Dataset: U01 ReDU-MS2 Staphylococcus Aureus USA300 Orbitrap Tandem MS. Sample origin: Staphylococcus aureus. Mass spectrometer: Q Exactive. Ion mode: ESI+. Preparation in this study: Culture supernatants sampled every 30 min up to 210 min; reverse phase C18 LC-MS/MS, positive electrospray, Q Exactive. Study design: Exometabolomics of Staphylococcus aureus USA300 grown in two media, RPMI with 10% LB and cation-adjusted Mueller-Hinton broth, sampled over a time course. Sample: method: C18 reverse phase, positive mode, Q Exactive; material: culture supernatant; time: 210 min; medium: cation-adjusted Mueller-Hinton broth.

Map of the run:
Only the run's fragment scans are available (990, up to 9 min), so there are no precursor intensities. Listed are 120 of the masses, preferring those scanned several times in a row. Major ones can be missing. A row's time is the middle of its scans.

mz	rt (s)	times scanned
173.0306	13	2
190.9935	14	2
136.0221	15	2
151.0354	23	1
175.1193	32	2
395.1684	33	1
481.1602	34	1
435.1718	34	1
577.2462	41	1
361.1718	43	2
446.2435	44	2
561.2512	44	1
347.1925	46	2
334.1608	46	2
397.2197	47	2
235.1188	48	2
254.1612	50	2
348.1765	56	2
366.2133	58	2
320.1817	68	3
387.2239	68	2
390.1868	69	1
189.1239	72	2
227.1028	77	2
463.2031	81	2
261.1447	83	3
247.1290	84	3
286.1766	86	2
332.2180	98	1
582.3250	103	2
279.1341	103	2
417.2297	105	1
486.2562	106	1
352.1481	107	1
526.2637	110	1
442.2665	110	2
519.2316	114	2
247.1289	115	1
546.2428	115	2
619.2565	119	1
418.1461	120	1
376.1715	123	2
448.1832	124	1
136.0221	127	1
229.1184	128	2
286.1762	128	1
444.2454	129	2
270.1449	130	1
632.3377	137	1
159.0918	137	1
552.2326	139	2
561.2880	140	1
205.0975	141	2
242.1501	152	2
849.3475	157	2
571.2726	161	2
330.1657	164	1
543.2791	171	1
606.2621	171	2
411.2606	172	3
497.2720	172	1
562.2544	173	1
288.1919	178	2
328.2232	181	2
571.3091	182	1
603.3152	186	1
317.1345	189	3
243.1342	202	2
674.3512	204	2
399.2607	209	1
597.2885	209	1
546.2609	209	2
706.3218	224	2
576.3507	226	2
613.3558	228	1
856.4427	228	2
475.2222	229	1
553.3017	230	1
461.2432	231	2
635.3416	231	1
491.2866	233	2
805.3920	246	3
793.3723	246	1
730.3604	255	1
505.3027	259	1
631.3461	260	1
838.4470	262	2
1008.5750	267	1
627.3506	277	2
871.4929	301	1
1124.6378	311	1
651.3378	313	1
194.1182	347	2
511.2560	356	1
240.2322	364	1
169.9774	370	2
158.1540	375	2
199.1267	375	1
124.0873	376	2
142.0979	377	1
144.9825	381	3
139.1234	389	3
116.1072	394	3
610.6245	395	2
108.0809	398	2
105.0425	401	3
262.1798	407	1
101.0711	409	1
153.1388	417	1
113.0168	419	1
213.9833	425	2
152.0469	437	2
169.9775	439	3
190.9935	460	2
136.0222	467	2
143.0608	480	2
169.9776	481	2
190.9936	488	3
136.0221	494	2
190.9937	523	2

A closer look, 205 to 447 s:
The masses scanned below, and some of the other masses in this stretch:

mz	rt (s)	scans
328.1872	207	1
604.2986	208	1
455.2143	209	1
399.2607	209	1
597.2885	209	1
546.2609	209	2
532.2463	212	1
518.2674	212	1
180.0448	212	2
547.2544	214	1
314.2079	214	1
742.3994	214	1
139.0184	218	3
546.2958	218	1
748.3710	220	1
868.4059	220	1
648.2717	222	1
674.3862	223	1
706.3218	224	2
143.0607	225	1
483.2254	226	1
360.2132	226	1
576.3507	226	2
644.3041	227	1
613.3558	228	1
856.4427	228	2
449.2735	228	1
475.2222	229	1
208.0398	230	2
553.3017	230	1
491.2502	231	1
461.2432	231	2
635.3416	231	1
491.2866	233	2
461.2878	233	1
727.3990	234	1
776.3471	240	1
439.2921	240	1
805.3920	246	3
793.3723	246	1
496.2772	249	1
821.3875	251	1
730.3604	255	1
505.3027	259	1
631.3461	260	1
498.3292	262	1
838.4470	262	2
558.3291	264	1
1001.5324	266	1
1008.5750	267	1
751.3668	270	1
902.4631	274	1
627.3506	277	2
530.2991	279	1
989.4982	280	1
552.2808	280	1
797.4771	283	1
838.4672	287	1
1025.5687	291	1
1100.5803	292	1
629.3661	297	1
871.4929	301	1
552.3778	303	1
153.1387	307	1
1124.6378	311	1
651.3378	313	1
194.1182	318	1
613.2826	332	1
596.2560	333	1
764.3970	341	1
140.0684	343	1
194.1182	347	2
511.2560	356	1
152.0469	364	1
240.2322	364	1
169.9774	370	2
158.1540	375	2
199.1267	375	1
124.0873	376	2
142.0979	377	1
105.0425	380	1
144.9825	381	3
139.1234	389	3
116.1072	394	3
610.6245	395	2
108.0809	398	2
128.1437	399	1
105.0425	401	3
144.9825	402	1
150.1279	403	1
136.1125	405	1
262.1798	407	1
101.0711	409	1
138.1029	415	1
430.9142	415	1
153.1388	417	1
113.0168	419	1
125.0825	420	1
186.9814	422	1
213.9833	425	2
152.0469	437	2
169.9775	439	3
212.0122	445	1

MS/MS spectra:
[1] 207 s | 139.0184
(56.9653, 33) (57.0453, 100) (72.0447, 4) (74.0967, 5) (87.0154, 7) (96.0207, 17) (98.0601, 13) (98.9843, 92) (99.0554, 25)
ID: Fragments with one fitting formula: 57.0453 C2H5N2+.

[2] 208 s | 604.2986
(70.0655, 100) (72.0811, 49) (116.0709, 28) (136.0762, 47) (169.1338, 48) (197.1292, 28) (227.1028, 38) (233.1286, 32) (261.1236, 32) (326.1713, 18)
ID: Likely beta-casochemotide-1, CC(C)C(NC(=O)C1CCCN1C(=O)C(N)Cc1ccc(O)cc1)C(=O)NC(CCC(=O)O)C(=O)N1CCCC1C(=O)O or a close isomer (C29H41N5O9, [M+H]+). (p = 0.77). Class: Polypeptides.
Peaks:
  70.0655 C4H8N+
  72.0811 C4H10N+
  116.0709 C5H10NO2+
  136.0762 C8H10NO+
  169.1338 C9H17N2O+
  197.1292 C10H17N2O2+
  227.1028 C10H15N2O4+
  233.1286 C13H17N2O2+
  261.1236 C14H17N2O3+
  326.1713 C15H24N3O5+

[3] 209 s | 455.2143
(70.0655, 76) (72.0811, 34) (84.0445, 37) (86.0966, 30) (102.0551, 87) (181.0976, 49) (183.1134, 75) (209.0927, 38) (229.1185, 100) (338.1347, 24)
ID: C20H31N4O8+; most likely C20H30N4O8 as [M+H]+. No structure assigned. (p = 0.87). Class: Polypeptides.
Peaks:
  70.0655 C4H8N+
  72.0811 C4H10N+
  84.0445 C4H6NO+
  86.0966 C5H12N+
  102.0551 C4H8NO2+
  181.0976 C9H13N2O2+
  183.1134 C9H15N2O2+
  209.0927 C10H13N2O3+
  229.1185 C10H17N2O4+
  338.1347 C15H20N3O6+
Candidates for C20H32N4O9 [M+H-H2O]+, with the chance of each:
  0.10 CC(C)C(NC(=O)C(CCC(=O)O)NC(=O)C1CCCN1C(=O)C(N)CCC(=O)O)C(=O)O (in silico)
  0.90 something else

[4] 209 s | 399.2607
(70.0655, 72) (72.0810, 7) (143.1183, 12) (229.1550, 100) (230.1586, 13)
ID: [M+H]+ of C19H34N4O5; a weak lead is CCC(C)C(NC(=O)C1CCCN1C(=O)C(NC(=O)C(C)N)C(C)C)C(=O)O or something close to it. (p = 0.52).
Peaks:
  70.0655 C4H8N+
  72.0810 C4H10N+
  143.1183 C7H15N2O+
  229.1550 C11H21N2O3+
Candidates for C19H34N4O5 [M+H]+, with the chance of each:
  0.30 CCC(C)C(NC(=O)C1CCCN1C(=O)C(NC(=O)C(C)N)C(C)C)C(=O)O
  0.03 CC(C)CC(NC(=O)C1CCCN1C(=O)C(NC(=O)C(C)N)C(C)C)C(=O)O (in silico)
  0.67 something else

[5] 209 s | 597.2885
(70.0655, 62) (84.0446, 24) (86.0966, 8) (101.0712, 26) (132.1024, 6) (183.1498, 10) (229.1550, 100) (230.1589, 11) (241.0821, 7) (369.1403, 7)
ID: C26H41N6O10+; most likely C26H40N6O10 as [M+H]+. No structure assigned. (p = 0.82).
Peaks:
  70.0655 C4H8N+
  84.0446 C4H6NO+
  86.0966 C5H12N+
  101.0712 C4H9N2O+
  132.1024 C6H14NO2+
  183.1498 C10H19N2O+
  229.1550 C11H21N2O3+
  241.0821 C10H13N2O5+
  369.1403 C15H21N4O7+

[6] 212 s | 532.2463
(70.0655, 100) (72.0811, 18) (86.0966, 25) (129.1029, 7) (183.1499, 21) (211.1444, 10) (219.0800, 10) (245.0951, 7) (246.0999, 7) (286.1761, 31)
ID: C22H38N5O8S+; most likely C22H37N5O8S as [M+H]+. No structure assigned. (p = 0.73).
Peaks:
  70.0655 C4H8N+
  72.0811 C4H10N+
  86.0966 C5H12N+
  129.1029 C6H13N2O+
  183.1499 C10H19N2O+
  211.1444 C11H19N2O2+
  286.1761 C13H24N3O4+

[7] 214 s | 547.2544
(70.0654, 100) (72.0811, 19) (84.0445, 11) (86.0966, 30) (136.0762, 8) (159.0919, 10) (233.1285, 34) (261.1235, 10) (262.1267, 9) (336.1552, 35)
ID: Fragments with one fitting formula: 159.0919 C10H11N2+, 136.0762 C8H10NO+, 86.0966 C5H12N+, 84.0445 C4H6NO+, 72.0811 C4H10N+, 70.0654 C4H8N+. Commonly read as 86.0966 (leucine or isoleucine immonium), 70.0654 (proline immonium), though other structures fit.

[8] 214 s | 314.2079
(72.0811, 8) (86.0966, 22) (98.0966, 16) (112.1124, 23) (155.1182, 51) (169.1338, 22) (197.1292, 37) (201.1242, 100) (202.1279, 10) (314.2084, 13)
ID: C15H28N3O4+; most likely C15H27N3O4 as [M+H]+. No structure assigned. (p = 0.77). Class: Carboxylic acids and derivatives.
Peaks:
  72.0811 C4H10N+
  86.0966 C5H12N+
  98.0966 C6H12N+
  112.1124 C7H14N+
  155.1182 C8H15N2O+
  169.1338 C9H17N2O+
  197.1292 C10H17N2O2+
  201.1242 C9H17N2O3+
  314.2084 precursor

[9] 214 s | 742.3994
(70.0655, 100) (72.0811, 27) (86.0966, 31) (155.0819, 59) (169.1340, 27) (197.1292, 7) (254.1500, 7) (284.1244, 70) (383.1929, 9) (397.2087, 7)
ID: [M+H]+ of C33H55N7O12; a weak lead is CCC(C)C(NC(=O)C(CCC(=O)O)NC(=O)CNC(=O)C1CCCN1C(=O)C(N)C(C)C)C(=O)NC(C(=O)NC(CCC(=O)O)C(=O)O)C(C)C or something close to it. (p = 0.51).
Peaks:
  70.0655 C4H8N+
  72.0811 C4H10N+
  86.0966 C5H12N+
  155.0819 C7H11N2O2+
  169.1340 C9H17N2O+
  197.1292 C10H17N2O2+
  254.1500 C12H20N3O3+
  284.1244 C12H18N3O5+
Candidates for C33H55N7O12 [M+H]+, with the chance of each:
  0.43 CCC(C)C(NC(=O)C(CCC(=O)O)NC(=O)CNC(=O)C1CCCN1C(=O)C(N)C(C)C)C(=O)NC(C(=O)NC(CCC(=O)O)C(=O)O)C(C)C
  0.03 CC(C)CC(NC(=O)C(CCC(=O)O)NC(=O)CNC(=O)C1CCCN1C(=O)C(N)C(C)C)C(=O)NC(C(=O)NC(CCC(=O)O)C(=O)O)C(C)C (in silico)
  0.54 something else

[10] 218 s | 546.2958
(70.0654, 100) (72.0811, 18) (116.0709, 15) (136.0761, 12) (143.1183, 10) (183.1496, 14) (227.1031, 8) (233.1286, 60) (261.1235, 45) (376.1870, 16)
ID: Fragments with one fitting formula: 143.1183 C7H15N2O+, 136.0761 C8H10NO+, 116.0709 C5H10NO2+, 72.0811 C4H10N+, 70.0654 C4H8N+. Commonly read as 70.0654 (proline immonium), though other structures fit.

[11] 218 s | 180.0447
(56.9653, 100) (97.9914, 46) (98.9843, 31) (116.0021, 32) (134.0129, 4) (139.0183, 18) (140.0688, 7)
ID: Likely calcium adduct ion: CaC6H10N3O+. (p = 0.73)

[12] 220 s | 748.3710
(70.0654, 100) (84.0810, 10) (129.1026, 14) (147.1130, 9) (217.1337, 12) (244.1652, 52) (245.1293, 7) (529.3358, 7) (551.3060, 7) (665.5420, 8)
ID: Likely CSCCC(NC(=O)C(N)CCC(=O)O)C(=O)N1CCCC1C(=O)NC(Cc1ccccc1)C(=O)N1CCCC1C(=O)NC(CCCCN)C(=O)O or a close isomer (C35H53N7O9S, [M+H]+). (p = 0.73). Class: Polypeptides. This scan alone may not settle the call.
Peaks:
  70.0654 C4H8N+
  84.0810 C5H10N+
  129.1026 C6H13N2O+
  147.1130 C6H15N2O2+
  217.1337 C13H17N2O+
  244.1652 C11H22N3O3+
  245.1293 C14H17N2O2+

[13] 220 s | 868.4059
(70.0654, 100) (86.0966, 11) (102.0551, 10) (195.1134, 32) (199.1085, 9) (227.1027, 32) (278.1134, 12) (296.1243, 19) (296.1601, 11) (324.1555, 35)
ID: C37H58N9O15+; most likely C37H57N9O15 as [M+H]+. No structure assigned. (p = 0.87). Class: Polypeptides.
Peaks:
  70.0654 C4H8N+
  86.0966 C5H12N+
  102.0551 C4H8NO2+
  195.1134 C10H15N2O2+
  199.1085 C9H15N2O3+
  227.1027 C10H15N2O4+
  278.1134 C13H16N3O4+
  296.1243 C13H18N3O5+
  296.1601 C14H22N3O4+
  324.1555 C15H22N3O5+

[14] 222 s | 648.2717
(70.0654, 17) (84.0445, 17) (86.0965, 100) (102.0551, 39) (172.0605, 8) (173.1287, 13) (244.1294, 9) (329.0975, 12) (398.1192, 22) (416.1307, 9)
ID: C26H42N5O14+; most likely C26H41N5O14 as [M+H]+. No structure assigned. (p = 0.75). Class: Carboxylic acids and derivatives.
Peaks:
  70.0654 C4H8N+
  84.0445 C4H6NO+
  86.0965 C5H12N+
  102.0551 C4H8NO2+
  172.0605 C7H10NO4+
  173.1287 C8H17N2O2+
  244.1294 C10H18N3O4+
  398.1192 C16H20N3O9+
  416.1307 C16H22N3O10+

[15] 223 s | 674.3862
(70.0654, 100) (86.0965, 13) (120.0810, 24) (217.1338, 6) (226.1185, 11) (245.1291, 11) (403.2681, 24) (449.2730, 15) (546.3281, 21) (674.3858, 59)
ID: C31H53N7NaO8+; most likely C31H53N7O8 as [M+Na]+. No structure assigned. This scan alone may not settle the call. (p = 0.84).
Peaks:
  70.0654 C4H8N+
  86.0965 C5H12N+
  120.0810 C8H10N+
  217.1338 C13H17N2O+
  226.1185 C10H16N3O3+
  245.1291 C14H17N2O2+
  674.3858 precursor

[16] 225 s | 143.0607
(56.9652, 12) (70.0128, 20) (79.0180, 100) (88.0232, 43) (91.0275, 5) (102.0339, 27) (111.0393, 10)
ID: Fragments with one fitting formula: 102.0339 C7H4N+.

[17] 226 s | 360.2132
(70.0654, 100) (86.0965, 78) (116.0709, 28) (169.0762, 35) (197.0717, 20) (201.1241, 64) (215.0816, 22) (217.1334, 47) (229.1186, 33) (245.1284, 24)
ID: C16H30N3O6+; most likely C16H29N3O6 as [M+H]+. No structure assigned. (p = 0.82).
Peaks:
  70.0654 C4H8N+
  86.0965 C5H12N+
  116.0709 C5H10NO2+
  169.0762 C11H9N2+
  197.0717 C12H9N2O+
  201.1241 C9H17N2O3+
  217.1334 C13H17N2O+
  229.1186 C10H17N2O4+
  245.1284 C14H17N2O2+

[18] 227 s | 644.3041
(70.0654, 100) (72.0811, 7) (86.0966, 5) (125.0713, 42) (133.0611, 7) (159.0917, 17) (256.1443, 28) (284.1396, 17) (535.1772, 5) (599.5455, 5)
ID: C30H42N7O9+; most likely C30H41N7O9 as [M+H]+. No structure assigned. (p = 0.86).
Peaks:
  70.0654 C4H8N+
  72.0811 C4H10N+
  86.0966 C5H12N+
  125.0713 C6H9N2O+
  133.0611 C4H9N2O3+
  159.0917 C10H11N2+
  256.1443 C15H18N3O+
  284.1396 C16H18N3O2+
Candidates for C30H41N7O9 [M+H]+, with the chance of each:
  0.19 CC(C)C(NC(=O)C(CCC(N)=O)NC(=O)C(CC(=O)O)NC(=O)C(Cc1c[nH]c2ccccc12)NC(=O)C1CCCN1)C(=O)O (in silico)
  0.81 something else

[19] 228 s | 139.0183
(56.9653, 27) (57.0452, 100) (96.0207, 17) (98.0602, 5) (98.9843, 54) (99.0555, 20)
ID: Fragments with one fitting formula: 57.0452 C2H5N2+.

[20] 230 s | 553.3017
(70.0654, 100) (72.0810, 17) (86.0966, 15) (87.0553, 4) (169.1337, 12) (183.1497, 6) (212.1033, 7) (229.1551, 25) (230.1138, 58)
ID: Fragments with one fitting formula: 169.1337 C9H17N2O+, 86.0966 C5H12N+, 72.0810 C4H10N+, 70.0654 C4H8N+. Commonly read as 70.0654 (proline immonium), though other structures fit.

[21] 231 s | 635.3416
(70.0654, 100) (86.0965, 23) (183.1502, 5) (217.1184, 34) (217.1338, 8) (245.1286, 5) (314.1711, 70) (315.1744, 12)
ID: Best ion formula, uncertain: C30H47N6O9+. (p = 0.89).
Peaks:
  70.0654 C4H8N+
  86.0965 C5H12N+
  183.1502 C10H19N2O+
  217.1184 C9H17N2O4+
  217.1338 C13H17N2O+
  245.1286 C14H17N2O2+
  314.1711 C14H24N3O5+

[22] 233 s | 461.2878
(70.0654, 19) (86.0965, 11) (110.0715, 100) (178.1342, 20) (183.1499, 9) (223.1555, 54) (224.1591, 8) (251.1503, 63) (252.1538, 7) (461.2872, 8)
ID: Fragments with one fitting formula: 110.0715 C5H8N3+, 86.0965 C5H12N+, 70.0654 C4H8N+. Commonly read as 110.0715 (histidine immonium), 70.0654 (proline immonium), though other structures fit. Candidate ion formulas, none certain: C23H37N6O4+, score 0.17.

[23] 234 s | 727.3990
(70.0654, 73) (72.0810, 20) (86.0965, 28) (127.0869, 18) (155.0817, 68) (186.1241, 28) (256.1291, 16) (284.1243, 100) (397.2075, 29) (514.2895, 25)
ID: Best ion formula, uncertain: C32H55N8O11+. (p = 0.64).
Peaks:
  70.0654 C4H8N+
  72.0810 C4H10N+
  86.0965 C5H12N+
  127.0869 C6H11N2O+
  155.0817 C7H11N2O2+
  186.1241 C8H16N3O2+
  256.1291 C11H18N3O4+
  284.1243 C12H18N3O5+

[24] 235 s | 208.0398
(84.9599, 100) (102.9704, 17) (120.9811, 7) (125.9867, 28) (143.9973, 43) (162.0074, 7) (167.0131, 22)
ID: Likely calcium adduct ion: CaC7H10N3O2+. (p = 0.60)

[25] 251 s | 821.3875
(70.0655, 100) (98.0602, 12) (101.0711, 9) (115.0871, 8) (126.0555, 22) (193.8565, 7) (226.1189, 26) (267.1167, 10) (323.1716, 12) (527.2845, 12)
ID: Fragments with one fitting formula: 126.0555 C6H8NO2+, 115.0871 C5H11N2O+, 101.0711 C4H9N2O+, 98.0602 C5H8NO+, 70.0655 C4H8N+. Commonly read as 70.0655 (proline immonium), though other structures fit.

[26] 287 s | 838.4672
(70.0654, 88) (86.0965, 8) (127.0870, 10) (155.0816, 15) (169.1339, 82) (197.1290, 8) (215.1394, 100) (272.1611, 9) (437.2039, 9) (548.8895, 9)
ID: C38H64N9O12+; most likely C38H60N8O12 as [M+NH4]+. No structure assigned. (p = 0.90).
Peaks:
  70.0654 C4H8N+
  86.0965 C5H12N+
  127.0870 C6H11N2O+
  155.0816 C7H11N2O2+
  169.1339 C9H17N2O+
  197.1290 C10H17N2O2+
  215.1394 C10H19N2O3+
  272.1611 C12H22N3O4+
Candidates for C38H60N8O12 [M+NH4]+, with the chance of each:
  0.21 CC(C)CC(NC(=O)C(NC(=O)C1CCCN1C(=O)C(CCC(=O)O)NC(=O)C1CCC(=O)N1)C(C)C)C(=O)NCC(=O)N1CCCC1C(=O)NC(C(=O)O)C(C)C (in silico)
  0.79 something else

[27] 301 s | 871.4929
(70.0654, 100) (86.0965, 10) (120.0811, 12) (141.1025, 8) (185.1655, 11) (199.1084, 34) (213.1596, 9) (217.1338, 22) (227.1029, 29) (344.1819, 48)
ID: C43H67N8O11+; most likely C43H66N8O11 as [M+H]+. No structure assigned. (p = 0.84).
Peaks:
  70.0654 C4H8N+
  86.0965 C5H12N+
  120.0811 C8H10N+
  141.1025 C7H13N2O+
  185.1655 C10H21N2O+
  199.1084 C9H15N2O3+
  213.1596 C11H21N2O2+
  217.1338 C13H17N2O+
  227.1029 C10H15N2O4+
  344.1819 C15H26N3O6+

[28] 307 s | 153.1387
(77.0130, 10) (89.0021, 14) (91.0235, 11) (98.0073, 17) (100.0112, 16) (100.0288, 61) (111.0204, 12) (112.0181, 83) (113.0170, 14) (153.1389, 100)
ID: Unknown.

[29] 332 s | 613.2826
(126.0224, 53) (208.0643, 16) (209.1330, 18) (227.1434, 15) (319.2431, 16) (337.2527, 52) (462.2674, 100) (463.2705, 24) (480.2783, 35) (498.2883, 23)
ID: Composition C26H49N2O10S2+; not identified further. (p = 0.99). Class: Steroids and steroid derivatives.
Peaks:
  126.0224 C2H8NO3S+
  208.0643 C7H14NO4S+
  227.1434 C16H19O+
  319.2431 C24H31+

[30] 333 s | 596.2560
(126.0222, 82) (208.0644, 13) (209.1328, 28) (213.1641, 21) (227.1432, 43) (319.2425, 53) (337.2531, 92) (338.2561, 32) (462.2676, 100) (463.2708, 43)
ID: Composition C26H46NO10S2+; not identified further. (p = 0.97). Class: Steroids and steroid derivatives.
Peaks:
  126.0222 C2H8NO3S+
  208.0644 C7H14NO4S+
  209.1328 C16H17+
  213.1641 C16H21+
  227.1432 C16H19O+
  319.2425 C24H31+
  337.2531 C24H33O+

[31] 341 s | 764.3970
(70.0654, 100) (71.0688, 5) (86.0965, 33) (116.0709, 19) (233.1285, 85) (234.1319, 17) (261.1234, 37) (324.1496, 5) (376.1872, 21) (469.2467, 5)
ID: C39H54N7O9+; most likely C39H53N7O9 as [M+H]+. No structure assigned. (p = 0.73).
Peaks:
  70.0654 C4H8N+
  86.0965 C5H12N+
  116.0709 C5H10NO2+
  233.1285 C13H17N2O2+
  261.1234 C14H17N2O3+
  324.1496 C22H18N3+
  376.1872 C19H26N3O5+

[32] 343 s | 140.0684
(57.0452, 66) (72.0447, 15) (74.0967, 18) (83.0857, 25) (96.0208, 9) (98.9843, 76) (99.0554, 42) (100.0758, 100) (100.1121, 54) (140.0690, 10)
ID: Best ion formula, uncertain: C5H11NNaO2+. Much of the strong signal is not assigned to this ion.

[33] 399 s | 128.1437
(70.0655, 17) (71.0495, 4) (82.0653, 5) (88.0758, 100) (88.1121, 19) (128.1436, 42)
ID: Fragments with one fitting formula: 88.1121 C5H14N+, 70.0655 C4H8N+. Commonly read as 70.0655 (proline immonium), though other structures fit.

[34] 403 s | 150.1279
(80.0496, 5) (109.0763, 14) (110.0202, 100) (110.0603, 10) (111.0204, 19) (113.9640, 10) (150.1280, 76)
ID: No confident match or formula.

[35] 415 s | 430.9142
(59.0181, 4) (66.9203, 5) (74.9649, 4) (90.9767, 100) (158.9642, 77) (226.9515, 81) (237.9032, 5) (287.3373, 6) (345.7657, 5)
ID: Likely salt cluster ion. (p = 0.84)

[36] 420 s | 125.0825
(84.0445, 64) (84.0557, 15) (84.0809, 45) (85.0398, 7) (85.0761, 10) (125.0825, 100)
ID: Fragments with one fitting formula: 84.0809 C5H10N+, 84.0557 C3H6N3+, 84.0445 C4H6NO+. Commonly read as 84.0809 (lysine or pipecolate immonium), 84.0445 (glutamate or glutamine fragment), though other structures fit.

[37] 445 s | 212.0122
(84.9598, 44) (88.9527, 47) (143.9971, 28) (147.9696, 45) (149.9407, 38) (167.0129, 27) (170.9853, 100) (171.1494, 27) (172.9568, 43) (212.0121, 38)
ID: Likely inorganic or metal-containing ion. (p = 0.80)

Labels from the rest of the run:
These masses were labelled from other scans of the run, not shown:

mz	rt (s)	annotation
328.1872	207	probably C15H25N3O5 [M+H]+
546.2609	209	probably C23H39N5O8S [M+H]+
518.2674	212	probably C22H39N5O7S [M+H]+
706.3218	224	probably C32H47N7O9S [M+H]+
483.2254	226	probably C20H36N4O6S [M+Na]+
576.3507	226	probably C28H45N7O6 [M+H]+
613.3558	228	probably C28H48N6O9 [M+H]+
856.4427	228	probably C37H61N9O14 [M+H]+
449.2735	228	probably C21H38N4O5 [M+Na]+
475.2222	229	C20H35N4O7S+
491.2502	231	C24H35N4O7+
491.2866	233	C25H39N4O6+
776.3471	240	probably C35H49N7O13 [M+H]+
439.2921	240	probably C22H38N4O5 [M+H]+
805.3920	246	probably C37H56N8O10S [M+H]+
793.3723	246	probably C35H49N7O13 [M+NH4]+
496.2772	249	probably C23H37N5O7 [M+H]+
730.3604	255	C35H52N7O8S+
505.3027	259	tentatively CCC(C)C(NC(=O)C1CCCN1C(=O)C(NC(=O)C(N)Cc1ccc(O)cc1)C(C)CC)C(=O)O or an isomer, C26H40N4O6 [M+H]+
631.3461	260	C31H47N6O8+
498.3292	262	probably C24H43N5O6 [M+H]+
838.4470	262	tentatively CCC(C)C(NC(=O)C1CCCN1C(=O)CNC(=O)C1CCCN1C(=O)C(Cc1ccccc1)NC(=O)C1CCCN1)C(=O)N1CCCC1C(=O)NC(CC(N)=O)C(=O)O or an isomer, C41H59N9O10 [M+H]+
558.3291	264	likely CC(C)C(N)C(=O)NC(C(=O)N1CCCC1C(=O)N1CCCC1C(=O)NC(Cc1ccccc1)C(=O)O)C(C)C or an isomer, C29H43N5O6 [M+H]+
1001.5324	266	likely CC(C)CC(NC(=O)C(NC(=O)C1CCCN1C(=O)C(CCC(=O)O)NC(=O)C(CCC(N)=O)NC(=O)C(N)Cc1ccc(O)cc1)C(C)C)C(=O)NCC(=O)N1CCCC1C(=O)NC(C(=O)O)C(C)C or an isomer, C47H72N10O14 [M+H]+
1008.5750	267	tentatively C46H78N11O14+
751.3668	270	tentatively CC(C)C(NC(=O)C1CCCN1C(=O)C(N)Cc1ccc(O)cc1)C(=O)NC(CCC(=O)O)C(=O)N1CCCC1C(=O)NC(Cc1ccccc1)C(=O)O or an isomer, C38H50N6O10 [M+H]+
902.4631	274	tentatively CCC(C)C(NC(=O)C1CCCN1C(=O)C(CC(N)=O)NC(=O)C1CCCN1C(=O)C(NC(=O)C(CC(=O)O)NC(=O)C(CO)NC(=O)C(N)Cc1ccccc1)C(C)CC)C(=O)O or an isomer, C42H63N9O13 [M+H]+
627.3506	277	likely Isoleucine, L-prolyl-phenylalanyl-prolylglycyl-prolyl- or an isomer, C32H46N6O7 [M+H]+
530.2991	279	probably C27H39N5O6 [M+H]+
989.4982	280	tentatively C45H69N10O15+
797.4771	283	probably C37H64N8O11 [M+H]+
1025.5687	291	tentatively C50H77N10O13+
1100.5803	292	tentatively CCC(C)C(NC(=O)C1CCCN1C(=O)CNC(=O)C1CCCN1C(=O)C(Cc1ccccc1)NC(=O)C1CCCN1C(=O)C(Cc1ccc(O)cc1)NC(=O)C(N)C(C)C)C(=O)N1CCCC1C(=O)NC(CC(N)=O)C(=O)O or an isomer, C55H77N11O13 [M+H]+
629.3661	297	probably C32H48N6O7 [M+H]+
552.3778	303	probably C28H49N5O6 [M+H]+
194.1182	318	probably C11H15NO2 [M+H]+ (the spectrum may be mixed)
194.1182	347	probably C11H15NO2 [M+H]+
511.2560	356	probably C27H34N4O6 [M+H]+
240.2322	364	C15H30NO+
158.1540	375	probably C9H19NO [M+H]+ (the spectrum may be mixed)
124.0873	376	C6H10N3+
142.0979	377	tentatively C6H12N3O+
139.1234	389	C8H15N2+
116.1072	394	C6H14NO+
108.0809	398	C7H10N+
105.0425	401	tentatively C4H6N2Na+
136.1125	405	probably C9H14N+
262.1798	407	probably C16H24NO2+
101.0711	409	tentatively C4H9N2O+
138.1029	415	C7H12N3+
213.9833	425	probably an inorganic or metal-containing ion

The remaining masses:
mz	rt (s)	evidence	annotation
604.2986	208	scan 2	likely beta-casochemotide-1 or an isomer, C29H41N5O9 [M+H]+
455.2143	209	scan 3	probably C20H30N4O8 [M+H]+
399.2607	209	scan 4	tentatively CCC(C)C(NC(=O)C1CCCN1C(=O)C(NC(=O)C(C)N)C(C)C)C(=O)O or an isomer, C19H34N4O5 [M+H]+
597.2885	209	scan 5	probably C26H40N6O10 [M+H]+
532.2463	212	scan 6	probably C22H37N5O8S [M+H]+
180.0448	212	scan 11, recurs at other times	probably a calcium adduct ion (perhaps background, or a peak's tail)
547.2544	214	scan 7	unknown
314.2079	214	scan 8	probably C15H27N3O4 [M+H]+
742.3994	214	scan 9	tentatively CCC(C)C(NC(=O)C(CCC(=O)O)NC(=O)CNC(=O)C1CCCN1C(=O)C(N)C(C)C)C(=O)NC(C(=O)NC(CCC(=O)O)C(=O)O)C(C)C or an isomer, C33H55N7O12 [M+H]+
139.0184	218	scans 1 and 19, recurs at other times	unknown (perhaps background, or a peak's tail)
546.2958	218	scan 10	unknown
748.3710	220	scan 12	likely CSCCC(NC(=O)C(N)CCC(=O)O)C(=O)N1CCCC1C(=O)NC(Cc1ccccc1)C(=O)N1CCCC1C(=O)NC(CCCCN)C(=O)O or an isomer, C35H53N7O9S [M+H]+
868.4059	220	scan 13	probably C37H57N9O15 [M+H]+
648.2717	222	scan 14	probably C26H41N5O14 [M+H]+
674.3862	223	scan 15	probably C31H53N7O8 [M+Na]+
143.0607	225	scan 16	unknown
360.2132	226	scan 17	probably C16H29N3O6 [M+H]+
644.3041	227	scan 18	probably C30H41N7O9 [M+H]+
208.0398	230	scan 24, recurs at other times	probably a calcium adduct ion (perhaps background, or a peak's tail)
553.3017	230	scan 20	unknown
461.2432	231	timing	probably [M+H]+ of the molecule that gives 483.2254 (C20H36N4O6S)
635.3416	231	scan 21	tentatively C30H47N6O9+
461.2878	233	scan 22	unknown
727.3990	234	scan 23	tentatively C32H55N8O11+
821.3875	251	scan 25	unknown
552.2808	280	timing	probably [M+Na]+ of the molecule that gives 530.2991 (C27H39N5O6)
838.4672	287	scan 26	probably C38H60N8O12 [M+NH4]+
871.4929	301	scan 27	probably C43H66N8O11 [M+H]+
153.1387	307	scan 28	unknown
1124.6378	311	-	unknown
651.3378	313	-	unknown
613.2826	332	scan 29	C26H49N2O10S2+
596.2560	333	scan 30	C26H46NO10S2+
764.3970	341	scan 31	probably C39H53N7O9 [M+H]+
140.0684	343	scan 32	tentatively C5H11NNaO2+ (the spectrum may be mixed)
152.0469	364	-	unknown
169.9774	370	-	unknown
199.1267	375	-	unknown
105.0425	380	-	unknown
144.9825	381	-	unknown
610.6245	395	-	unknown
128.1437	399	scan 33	unknown
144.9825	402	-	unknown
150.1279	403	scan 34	unknown
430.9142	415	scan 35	probably a salt cluster ion
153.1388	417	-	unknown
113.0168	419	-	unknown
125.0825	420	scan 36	unknown
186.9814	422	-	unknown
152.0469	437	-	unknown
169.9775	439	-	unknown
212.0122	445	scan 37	probably an inorganic or metal-containing ion

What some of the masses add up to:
- At 226 s, 2 masses probably come from one molecule, C20H36N4O6S: 483.2254 [M+Na]+ and 461.2432 [M+H]+.
- At 279 s, 2 masses probably come from one molecule, C27H39N5O6: 530.2991 [M+H]+ and 552.2808 [M+Na]+.